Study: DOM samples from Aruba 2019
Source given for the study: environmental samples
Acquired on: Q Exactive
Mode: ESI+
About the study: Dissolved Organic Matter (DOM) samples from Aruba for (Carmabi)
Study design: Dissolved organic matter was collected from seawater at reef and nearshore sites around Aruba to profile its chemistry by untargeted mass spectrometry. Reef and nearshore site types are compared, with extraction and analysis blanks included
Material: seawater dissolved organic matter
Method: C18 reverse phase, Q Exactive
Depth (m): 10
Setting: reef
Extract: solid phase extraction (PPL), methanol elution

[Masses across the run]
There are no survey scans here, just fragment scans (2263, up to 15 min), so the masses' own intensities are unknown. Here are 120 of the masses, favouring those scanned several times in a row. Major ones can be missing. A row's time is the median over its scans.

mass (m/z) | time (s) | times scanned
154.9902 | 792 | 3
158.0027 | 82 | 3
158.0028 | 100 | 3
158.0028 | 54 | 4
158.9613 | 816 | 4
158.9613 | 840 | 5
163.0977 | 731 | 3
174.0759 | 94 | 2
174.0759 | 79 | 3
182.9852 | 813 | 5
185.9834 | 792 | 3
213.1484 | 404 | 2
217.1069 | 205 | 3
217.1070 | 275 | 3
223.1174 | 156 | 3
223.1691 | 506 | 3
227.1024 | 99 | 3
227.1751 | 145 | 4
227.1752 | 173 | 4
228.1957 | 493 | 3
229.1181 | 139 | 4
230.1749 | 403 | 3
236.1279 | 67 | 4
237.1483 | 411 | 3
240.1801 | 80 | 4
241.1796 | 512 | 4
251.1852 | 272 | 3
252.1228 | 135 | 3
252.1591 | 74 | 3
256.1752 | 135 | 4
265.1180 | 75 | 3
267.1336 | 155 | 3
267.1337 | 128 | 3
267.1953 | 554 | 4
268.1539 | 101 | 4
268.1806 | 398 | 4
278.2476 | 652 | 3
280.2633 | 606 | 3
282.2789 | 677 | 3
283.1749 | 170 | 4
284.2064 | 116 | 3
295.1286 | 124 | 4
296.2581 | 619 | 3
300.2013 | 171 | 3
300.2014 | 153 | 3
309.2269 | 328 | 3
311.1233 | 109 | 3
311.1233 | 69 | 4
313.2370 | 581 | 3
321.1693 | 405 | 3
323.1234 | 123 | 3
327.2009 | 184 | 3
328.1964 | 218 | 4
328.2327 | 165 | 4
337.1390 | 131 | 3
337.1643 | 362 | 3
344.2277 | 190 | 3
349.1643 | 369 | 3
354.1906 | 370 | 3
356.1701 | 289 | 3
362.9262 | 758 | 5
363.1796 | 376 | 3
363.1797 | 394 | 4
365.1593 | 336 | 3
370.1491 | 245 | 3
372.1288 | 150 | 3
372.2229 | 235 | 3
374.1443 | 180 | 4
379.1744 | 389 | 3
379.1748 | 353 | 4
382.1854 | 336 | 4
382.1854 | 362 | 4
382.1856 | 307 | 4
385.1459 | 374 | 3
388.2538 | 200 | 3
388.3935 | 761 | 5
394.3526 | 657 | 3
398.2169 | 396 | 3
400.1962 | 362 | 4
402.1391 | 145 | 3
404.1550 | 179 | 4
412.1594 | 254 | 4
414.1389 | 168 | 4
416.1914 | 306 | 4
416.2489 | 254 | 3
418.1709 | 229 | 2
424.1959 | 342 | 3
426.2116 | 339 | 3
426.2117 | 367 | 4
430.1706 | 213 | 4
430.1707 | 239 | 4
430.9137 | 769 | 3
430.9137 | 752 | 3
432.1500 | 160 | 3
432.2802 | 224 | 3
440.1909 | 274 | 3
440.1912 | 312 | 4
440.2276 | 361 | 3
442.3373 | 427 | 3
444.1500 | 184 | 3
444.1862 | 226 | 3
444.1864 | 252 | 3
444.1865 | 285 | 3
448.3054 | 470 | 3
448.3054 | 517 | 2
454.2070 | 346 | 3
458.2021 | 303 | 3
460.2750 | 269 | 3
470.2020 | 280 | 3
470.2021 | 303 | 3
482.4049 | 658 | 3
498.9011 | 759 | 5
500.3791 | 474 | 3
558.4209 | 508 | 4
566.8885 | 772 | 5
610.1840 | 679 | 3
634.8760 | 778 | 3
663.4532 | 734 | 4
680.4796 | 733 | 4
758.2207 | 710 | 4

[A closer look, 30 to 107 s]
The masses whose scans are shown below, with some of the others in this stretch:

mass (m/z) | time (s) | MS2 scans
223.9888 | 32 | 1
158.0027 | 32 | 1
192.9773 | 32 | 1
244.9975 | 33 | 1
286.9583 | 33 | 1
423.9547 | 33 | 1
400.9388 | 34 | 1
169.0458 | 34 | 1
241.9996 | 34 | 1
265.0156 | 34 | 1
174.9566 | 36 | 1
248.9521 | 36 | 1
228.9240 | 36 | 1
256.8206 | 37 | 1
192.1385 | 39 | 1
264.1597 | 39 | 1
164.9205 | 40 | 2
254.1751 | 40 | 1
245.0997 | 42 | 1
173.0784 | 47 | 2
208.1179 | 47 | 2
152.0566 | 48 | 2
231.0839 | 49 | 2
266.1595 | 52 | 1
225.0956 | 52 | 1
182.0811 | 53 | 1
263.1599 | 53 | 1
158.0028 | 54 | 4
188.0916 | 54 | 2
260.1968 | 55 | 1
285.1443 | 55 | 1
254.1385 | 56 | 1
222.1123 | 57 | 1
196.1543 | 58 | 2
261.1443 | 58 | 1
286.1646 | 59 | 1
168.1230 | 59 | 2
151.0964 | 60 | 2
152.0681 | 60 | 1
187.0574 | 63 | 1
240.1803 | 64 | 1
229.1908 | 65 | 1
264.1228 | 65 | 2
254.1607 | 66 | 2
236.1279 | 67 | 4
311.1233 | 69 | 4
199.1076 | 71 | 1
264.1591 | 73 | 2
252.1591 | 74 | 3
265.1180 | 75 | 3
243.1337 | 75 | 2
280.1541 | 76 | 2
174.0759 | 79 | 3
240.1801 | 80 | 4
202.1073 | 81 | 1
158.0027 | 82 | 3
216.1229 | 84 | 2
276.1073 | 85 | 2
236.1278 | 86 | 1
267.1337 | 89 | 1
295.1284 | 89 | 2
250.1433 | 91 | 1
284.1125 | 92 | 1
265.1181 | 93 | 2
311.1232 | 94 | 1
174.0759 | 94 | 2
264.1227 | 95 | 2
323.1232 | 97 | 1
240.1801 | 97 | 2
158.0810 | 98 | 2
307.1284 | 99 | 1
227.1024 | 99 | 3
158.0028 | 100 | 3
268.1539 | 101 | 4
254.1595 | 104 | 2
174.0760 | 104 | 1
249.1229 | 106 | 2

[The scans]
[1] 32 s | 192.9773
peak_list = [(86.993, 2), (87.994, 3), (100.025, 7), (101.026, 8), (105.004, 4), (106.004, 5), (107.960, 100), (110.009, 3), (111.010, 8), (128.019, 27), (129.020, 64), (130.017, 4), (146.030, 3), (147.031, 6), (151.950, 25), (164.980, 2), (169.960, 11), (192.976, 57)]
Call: Probably not a sample metabolite as such: calcium adduct ion, CaC3H4N3O3Na+. (p = 0.76)

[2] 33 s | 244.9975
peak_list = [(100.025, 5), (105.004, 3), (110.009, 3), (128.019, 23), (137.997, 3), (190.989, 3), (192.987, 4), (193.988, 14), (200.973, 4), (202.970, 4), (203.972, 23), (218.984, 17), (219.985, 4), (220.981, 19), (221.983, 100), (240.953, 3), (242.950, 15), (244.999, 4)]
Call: Reads as inorganic or metal-containing ion. (p = 0.80)

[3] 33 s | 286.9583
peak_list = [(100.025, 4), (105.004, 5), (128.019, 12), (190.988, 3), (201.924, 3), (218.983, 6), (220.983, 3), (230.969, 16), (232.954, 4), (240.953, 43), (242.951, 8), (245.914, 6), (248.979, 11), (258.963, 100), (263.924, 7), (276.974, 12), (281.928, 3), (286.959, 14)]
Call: Reads as inorganic or metal-containing ion. (p = 0.80)

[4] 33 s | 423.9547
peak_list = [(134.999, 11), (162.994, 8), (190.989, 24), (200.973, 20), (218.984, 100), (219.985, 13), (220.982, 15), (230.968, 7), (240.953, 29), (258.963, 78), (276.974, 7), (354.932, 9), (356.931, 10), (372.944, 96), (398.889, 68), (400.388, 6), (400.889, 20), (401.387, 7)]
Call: Reads as inorganic or metal-containing ion. (p = 0.80)

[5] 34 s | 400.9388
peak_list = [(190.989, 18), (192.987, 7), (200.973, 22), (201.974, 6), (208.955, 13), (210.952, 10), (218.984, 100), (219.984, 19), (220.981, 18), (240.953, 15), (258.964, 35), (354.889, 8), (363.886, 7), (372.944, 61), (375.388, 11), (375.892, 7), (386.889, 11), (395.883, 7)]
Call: Reads as inorganic or metal-containing ion. (p = 0.80)

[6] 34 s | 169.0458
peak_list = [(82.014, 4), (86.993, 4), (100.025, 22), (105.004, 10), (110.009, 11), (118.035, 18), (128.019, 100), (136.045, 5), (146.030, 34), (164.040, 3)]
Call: Probably not a sample metabolite as such: magnesium adduct ion, MgC5H9N2O3+. (p = 0.93)

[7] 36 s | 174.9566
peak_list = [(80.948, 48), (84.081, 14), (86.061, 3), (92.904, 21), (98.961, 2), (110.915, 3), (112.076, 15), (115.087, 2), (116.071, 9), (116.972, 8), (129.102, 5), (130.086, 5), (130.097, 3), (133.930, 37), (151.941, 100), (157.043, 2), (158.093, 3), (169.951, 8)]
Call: Reads as inorganic or metal-containing ion. This scan alone may not settle the call. (p = 0.78)

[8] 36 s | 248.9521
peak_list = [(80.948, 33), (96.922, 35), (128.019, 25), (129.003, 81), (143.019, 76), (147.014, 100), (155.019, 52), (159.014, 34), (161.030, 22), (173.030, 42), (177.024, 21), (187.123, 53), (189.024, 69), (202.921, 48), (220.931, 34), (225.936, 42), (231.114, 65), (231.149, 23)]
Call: Reads as inorganic or metal-containing ion. This scan alone may not settle the call. (p = 0.78)

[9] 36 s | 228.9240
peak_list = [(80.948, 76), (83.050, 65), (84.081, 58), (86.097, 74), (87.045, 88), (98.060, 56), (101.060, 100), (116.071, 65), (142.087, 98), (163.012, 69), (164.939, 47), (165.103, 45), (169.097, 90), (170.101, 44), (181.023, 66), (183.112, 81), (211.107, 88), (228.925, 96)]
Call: Reads as inorganic or metal-containing ion. This scan alone may not settle the call. (p = 0.78)

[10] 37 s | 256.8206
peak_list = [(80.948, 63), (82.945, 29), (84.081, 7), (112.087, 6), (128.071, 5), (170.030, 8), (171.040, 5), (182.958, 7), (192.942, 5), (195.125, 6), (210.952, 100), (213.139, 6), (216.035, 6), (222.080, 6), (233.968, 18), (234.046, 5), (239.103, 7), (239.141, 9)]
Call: Reads as inorganic or metal-containing ion. This scan alone may not settle the call. (p = 0.78)

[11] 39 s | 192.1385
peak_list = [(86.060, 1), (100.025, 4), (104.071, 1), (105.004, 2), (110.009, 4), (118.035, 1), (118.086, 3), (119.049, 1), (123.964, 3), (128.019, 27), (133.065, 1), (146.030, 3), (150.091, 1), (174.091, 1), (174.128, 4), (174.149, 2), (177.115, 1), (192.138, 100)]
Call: Tentative composition C12H18NO+.

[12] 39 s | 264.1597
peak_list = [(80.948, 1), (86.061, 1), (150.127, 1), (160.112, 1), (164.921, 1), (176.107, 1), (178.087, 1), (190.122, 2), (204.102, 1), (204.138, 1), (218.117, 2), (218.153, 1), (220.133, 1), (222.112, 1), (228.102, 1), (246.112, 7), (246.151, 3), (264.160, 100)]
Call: Composition C15H22NO3+; not identified further.

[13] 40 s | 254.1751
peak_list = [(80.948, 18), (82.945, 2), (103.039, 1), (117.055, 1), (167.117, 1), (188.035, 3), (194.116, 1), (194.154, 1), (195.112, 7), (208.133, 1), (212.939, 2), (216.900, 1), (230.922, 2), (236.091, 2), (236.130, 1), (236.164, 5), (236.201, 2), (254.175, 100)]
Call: Tentative composition C14H24NO3+. Another ion of the same compound would help confirm this.

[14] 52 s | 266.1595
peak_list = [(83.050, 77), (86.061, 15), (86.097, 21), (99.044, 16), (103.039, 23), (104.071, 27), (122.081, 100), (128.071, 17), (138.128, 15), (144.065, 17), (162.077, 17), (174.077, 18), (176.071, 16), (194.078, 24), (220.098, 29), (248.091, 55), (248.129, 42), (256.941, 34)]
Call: Tentative composition C11H24NO6+. This spectrum alone may not be enough to confirm it. (p = 0.67).
Peak assignments:
162.077 = C6H12NO4+
103.039 = C4H7O3+
99.044 = C5H7O2+
83.050 = C5H7O+

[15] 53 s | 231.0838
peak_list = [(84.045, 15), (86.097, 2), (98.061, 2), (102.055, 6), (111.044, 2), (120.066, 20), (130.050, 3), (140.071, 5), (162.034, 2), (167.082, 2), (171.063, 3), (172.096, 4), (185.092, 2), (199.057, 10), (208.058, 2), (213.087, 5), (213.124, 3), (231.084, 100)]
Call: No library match. No confident formula. Mass differences fit CH4O to 199.057, C2H4O2 to 171.063. Small ions: 167.082 C8H11N2O2+, 140.071 C7H10NO2+, 120.066 C4H10NO3+, 102.055 C4H8NO2+, 98.061 C5H8NO+.

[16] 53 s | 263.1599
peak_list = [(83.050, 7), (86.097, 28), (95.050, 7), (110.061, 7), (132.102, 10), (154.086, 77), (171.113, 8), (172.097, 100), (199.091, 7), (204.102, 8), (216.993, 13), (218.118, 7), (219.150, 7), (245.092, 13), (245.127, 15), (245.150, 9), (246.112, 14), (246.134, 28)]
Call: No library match. Ranked ion formulas (unconfirmed): C11H23N2O5+, score 0.95. Top candidate: [M+H]+ of C11H22N2O5. Under C11H23N2O5+: assigned ions: 246.134 C11H20NO5+, 245.150 C11H21N2O4+, 172.097 C8H14NO3+, 171.113 C8H15N2O2+, 154.086 C8H12NO2+, 132.102 C6H14NO2+, 110.061 C6H8NO+, 95.050 C6H7O+, 86.097 C5H12N+, 83.050 C5H7O+. Mass differences fit NH3 to 246.134, C3H9NO2 to 172.097.

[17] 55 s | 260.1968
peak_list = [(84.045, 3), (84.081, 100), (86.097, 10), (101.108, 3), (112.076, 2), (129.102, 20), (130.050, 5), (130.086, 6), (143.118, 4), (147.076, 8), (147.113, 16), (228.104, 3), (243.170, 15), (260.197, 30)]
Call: Tentatively H-Lys-Leu-OH, CC(C)CC(NC(=O)C(N)CCCCN)C(=O)O or a related isomer (C12H25N3O3, [M+H]+). (p = 0.56). Class: Carboxylic acids and derivatives.
Peak assignments:
260.197 = C12H26N3O3+ precursor
243.170 = C12H23N2O3+
147.113 = C6H15N2O2+
147.076 = C5H11N2O3+
143.118 = C7H15N2O+
130.086 = C6H12NO2+
130.050 = C5H8NO3+
129.102 = C6H13N2O+
86.097 = C5H12N+
84.081 = C5H10N+

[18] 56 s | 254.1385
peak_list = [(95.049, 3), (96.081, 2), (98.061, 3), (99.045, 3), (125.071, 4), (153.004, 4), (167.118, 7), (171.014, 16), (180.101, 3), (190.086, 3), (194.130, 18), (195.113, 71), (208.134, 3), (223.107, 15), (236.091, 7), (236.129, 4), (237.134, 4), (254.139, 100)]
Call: Composition C13H20NO4+; not identified further. Another ion of the same compound would help confirm this.

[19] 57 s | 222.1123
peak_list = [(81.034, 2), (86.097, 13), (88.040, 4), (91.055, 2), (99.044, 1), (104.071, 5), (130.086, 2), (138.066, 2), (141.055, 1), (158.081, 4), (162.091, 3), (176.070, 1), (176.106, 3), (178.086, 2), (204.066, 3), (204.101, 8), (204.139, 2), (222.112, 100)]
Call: Likely formula C12H15NO3 ([M+H]+, ion C12H16NO3+). (p = 0.82).
Peak assignments:
222.112 = C12H16NO3+ precursor
178.086 = C10H12NO2+
176.070 = C10H10NO2+
162.091 = C10H12NO+
158.081 = C7H12NO3+
141.055 = C7H9O3+
130.086 = C6H12NO2+
104.071 = C4H10NO2+
99.044 = C5H7O2+
91.055 = C7H7+
88.040 = C3H6NO2+
86.097 = C5H12N+
81.034 = C5H5O+

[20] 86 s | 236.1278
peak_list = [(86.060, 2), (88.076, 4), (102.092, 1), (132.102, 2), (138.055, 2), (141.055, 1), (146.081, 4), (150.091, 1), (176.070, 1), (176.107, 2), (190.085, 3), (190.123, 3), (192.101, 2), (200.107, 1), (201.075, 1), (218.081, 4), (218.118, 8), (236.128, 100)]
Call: Composition C13H18NO3+; not identified further. (p = 0.99).
Peak assignments:
236.128 = C13H18NO3+ precursor
218.118 = C13H16NO2+
200.107 = C13H14NO+
192.101 = C11H14NO2+
190.123 = C12H16NO+
176.107 = C11H14NO+
176.070 = C10H10NO2+
150.091 = C9H12NO+
146.081 = C6H12NO3+
141.055 = C7H9O3+
138.055 = C7H8NO2+
132.102 = C6H14NO2+
102.092 = C5H12NO+
88.076 = C4H10NO+
86.060 = C4H8NO+

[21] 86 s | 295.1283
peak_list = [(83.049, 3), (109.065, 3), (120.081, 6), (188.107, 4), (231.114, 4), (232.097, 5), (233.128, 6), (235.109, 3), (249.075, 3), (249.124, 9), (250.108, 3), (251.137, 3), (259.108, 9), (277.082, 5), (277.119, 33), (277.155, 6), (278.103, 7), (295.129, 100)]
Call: Composition C14H19N2O5+; not identified further. (p = 1.00).
Peak assignments:
295.129 = C14H19N2O5+ precursor
278.103 = C14H16NO5+
277.119 = C14H17N2O4+
259.108 = C14H15N2O3+
250.108 = C13H16NO4+
249.124 = C13H17N2O3+
235.109 = C12H15N2O3+
233.128 = C13H17N2O2+
232.097 = C13H14NO3+
231.114 = C13H15N2O2+
188.107 = C12H14NO+
120.081 = C8H10N+
109.065 = C7H9O+
83.049 = C5H7O+

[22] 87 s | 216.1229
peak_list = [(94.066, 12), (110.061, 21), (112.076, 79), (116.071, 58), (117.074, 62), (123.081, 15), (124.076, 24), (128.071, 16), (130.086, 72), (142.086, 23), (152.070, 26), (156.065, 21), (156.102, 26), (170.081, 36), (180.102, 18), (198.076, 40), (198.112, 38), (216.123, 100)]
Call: Likely formula C10H17NO4 ([M+H]+, ion C10H18NO4+). (p = 0.97).
Peak assignments:
216.123 = C10H18NO4+ precursor
180.102 = C10H14NO2+
170.081 = C8H12NO3+
156.102 = C8H14NO2+
156.065 = C7H10NO3+
152.070 = C8H10NO2+
142.086 = C7H12NO2+
130.086 = C6H12NO2+
128.071 = C6H10NO2+
124.076 = C7H10NO+
123.081 = C8H11O+
116.071 = C5H10NO2+
112.076 = C6H10NO+
110.061 = C6H8NO+
94.066 = C6H8N+

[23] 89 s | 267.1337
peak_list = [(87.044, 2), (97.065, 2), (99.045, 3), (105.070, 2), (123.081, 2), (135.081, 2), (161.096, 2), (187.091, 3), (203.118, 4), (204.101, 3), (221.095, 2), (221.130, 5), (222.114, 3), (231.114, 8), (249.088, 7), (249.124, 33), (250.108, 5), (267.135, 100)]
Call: Composition C13H19N2O4+; not identified further. (p = 0.95).
Peak assignments:
267.135 = C13H19N2O4+ precursor
250.108 = C13H16NO4+
249.124 = C13H17N2O3+
231.114 = C13H15N2O2+
221.130 = C12H17N2O2+
204.101 = C12H14NO2+
203.118 = C12H15N2O+
161.096 = C11H13O+
135.081 = C9H11O+
123.081 = C8H11O+
105.070 = C8H9+
99.045 = C5H7O2+
97.065 = C6H9O+
87.044 = C4H7O2+

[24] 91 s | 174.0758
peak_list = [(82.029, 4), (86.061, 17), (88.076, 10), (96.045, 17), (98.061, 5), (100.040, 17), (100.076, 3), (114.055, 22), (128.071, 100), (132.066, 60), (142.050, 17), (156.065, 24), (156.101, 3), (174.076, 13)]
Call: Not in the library, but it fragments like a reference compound (CC(CO)N1CC(O)CC1C(=O)O) offset by -16.0313 = -CH4. Ion C7H12NO4+, neutral C7H11NO4. The link is tentative.
Peak assignments:
174.076 = C7H12NO4+ precursor
156.065 = C7H10NO3+
132.066 = C5H10NO3+
128.071 = C6H10NO2+
114.055 = C5H8NO2+
86.061 = C4H8NO+

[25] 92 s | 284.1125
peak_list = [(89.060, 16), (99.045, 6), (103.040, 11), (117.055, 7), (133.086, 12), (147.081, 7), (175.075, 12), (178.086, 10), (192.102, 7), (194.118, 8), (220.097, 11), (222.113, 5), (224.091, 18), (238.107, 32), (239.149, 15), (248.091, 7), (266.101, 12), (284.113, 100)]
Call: Likely formula C13H17NO6 ([M+H]+, ion C13H18NO6+). (p = 0.92).
Peak assignments:
284.113 = C13H18NO6+ precursor
238.107 = C12H16NO4+
224.091 = C11H14NO4+
222.113 = C12H16NO3+
220.097 = C12H14NO3+
194.118 = C11H16NO2+
192.102 = C11H14NO2+
178.086 = C10H12NO2+
175.075 = C11H11O2+
147.081 = C10H11O+
133.086 = C6H13O3+
117.055 = C5H9O3+
103.040 = C4H7O3+
99.045 = C5H7O2+
89.060 = C4H9O2+

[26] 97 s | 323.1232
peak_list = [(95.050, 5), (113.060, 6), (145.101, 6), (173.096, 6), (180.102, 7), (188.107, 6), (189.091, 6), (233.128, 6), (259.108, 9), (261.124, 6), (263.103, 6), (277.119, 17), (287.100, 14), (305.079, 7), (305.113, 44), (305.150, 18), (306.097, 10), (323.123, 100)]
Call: Composition C15H19N2O6+; not identified further. (p = 0.99).
Peak assignments:
323.123 = C15H19N2O6+ precursor
306.097 = C15H16NO6+
305.113 = C15H17N2O5+
277.119 = C14H17N2O4+
263.103 = C13H15N2O4+
261.124 = C14H17N2O3+
259.108 = C14H15N2O3+
233.128 = C13H17N2O2+
189.091 = C12H13O2+
188.107 = C12H14NO+
180.102 = C10H14NO2+
173.096 = C12H13O+
145.101 = C11H13+
113.060 = C6H9O2+
95.050 = C6H7O+

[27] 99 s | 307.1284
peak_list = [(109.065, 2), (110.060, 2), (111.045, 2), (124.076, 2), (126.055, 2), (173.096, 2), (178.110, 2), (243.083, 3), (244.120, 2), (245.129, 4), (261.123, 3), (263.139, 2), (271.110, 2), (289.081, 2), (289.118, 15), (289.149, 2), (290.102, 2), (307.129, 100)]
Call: Composition C15H19N2O5+; not identified further. (p = 0.98).
Peak assignments:
307.129 = C15H19N2O5+ precursor
290.102 = C15H16NO5+
289.118 = C15H17N2O4+
263.139 = C14H19N2O3+
261.123 = C14H17N2O3+
245.129 = C14H17N2O2+
178.110 = C10H14N2O+•
173.096 = C12H13O+
126.055 = C6H8NO2+
124.076 = C7H10NO+
111.045 = C6H7O2+
110.060 = C6H8NO+
109.065 = C7H9O+

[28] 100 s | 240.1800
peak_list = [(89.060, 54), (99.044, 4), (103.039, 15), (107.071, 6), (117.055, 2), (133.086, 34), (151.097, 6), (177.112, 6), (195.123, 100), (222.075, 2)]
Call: Likely formula C10H22O5 ([M+NH4]+, ion C10H26NO5+). (p = 0.94). Class: Organooxygen compounds.
Structure candidates for C10H22O5 [M+NH4]+, most likely first:
0.43 3,6,9,12-Tetraoxatetradecan-1-ol, CCOCCOCCOCCOCCO
0.57 other
Peak assignments:
195.123 = C8H19O5+
177.112 = C8H17O4+
151.097 = C6H15O4+
107.071 = C4H11O3+
103.039 = C4H7O3+
99.044 = C5H7O2+
89.060 = C4H9O2+

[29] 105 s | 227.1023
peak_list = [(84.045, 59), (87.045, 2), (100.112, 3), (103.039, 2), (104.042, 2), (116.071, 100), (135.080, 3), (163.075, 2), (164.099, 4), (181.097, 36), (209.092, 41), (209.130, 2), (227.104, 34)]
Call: Likely formula C10H14N2O4 ([M+H]+, ion C10H15N2O4+). (p = 0.85). Class: Carboxylic acids and derivatives.
Peak assignments:
227.104 = C10H15N2O4+ precursor
209.092 = C10H13N2O3+
181.097 = C9H13N2O2+
116.071 = C5H10NO2+
84.045 = C4H6NO+

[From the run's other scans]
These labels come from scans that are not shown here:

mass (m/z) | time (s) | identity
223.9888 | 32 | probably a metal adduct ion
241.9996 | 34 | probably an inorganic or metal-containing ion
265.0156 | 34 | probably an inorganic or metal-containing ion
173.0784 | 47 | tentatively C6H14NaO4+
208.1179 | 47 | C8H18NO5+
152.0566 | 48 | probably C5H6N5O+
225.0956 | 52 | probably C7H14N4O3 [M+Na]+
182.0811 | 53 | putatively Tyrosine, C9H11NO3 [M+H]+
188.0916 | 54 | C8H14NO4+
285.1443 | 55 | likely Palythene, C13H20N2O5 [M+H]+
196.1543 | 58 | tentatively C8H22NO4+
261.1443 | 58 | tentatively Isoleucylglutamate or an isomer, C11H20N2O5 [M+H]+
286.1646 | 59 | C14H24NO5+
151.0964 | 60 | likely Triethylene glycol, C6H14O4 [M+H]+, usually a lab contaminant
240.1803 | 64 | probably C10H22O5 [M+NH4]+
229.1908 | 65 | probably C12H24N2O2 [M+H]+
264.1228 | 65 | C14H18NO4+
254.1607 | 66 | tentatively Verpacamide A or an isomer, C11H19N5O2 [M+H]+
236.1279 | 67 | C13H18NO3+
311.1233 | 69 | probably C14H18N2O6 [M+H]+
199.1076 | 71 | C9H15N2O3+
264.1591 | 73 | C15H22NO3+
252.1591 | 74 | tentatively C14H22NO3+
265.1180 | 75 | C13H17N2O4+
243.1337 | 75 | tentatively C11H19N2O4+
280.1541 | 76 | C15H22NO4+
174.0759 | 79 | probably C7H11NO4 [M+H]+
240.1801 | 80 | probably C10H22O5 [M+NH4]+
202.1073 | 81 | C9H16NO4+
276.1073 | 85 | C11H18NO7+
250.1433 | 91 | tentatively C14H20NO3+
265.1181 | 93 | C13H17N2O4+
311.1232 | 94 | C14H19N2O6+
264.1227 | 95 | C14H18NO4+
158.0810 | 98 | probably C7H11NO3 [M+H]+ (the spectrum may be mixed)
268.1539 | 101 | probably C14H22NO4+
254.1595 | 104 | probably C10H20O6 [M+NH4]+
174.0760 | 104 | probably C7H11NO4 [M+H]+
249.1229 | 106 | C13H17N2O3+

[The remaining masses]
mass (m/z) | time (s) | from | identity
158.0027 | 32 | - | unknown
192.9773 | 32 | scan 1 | probably a calcium adduct ion
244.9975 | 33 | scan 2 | probably an inorganic or metal-containing ion
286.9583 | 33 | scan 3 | probably an inorganic or metal-containing ion
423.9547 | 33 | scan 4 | probably an inorganic or metal-containing ion
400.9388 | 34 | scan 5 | probably an inorganic or metal-containing ion
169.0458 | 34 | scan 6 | probably a magnesium adduct ion
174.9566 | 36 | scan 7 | probably an inorganic or metal-containing ion
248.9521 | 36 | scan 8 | probably an inorganic or metal-containing ion
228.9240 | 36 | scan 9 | probably an inorganic or metal-containing ion
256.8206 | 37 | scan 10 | probably an inorganic or metal-containing ion
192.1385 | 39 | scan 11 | tentatively C12H18NO+
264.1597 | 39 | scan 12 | probably C15H22NO3+
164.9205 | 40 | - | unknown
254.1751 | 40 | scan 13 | tentatively C14H24NO3+
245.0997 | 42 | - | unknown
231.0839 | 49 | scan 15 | unknown
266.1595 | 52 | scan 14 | tentatively C11H24NO6+
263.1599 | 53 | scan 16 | unknown
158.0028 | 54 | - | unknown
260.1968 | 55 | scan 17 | tentatively H-Lys-Leu-OH or an isomer, C12H25N3O3 [M+H]+
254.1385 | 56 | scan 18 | probably C13H20NO4+
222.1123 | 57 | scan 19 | probably C12H15NO3 [M+H]+
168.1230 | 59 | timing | probably [M+NH4]+ of the molecule that gives 151.0964 (likely Triethylene glycol), usually a lab contaminant
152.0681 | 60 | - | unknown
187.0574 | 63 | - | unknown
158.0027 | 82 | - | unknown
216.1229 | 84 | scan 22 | probably C10H17NO4 [M+H]+
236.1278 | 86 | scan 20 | C13H18NO3+
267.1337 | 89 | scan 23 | C13H19N2O4+
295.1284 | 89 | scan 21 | C14H19N2O5+
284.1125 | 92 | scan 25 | probably C13H17NO6 [M+H]+
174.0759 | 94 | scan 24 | C7H12NO4+
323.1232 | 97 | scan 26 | C15H19N2O6+
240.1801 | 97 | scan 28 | probably C10H22O5 [M+NH4]+
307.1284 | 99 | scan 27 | C15H19N2O5+
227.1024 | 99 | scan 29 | probably C10H14N2O4 [M+H]+
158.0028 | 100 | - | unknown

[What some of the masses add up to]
- At 60 s, 2 masses probably come from one molecule, likely Triethylene glycol (C6H14O4), usually a lab contaminant: 151.0964 [M+H]+ and 168.1230 [M+NH4]+.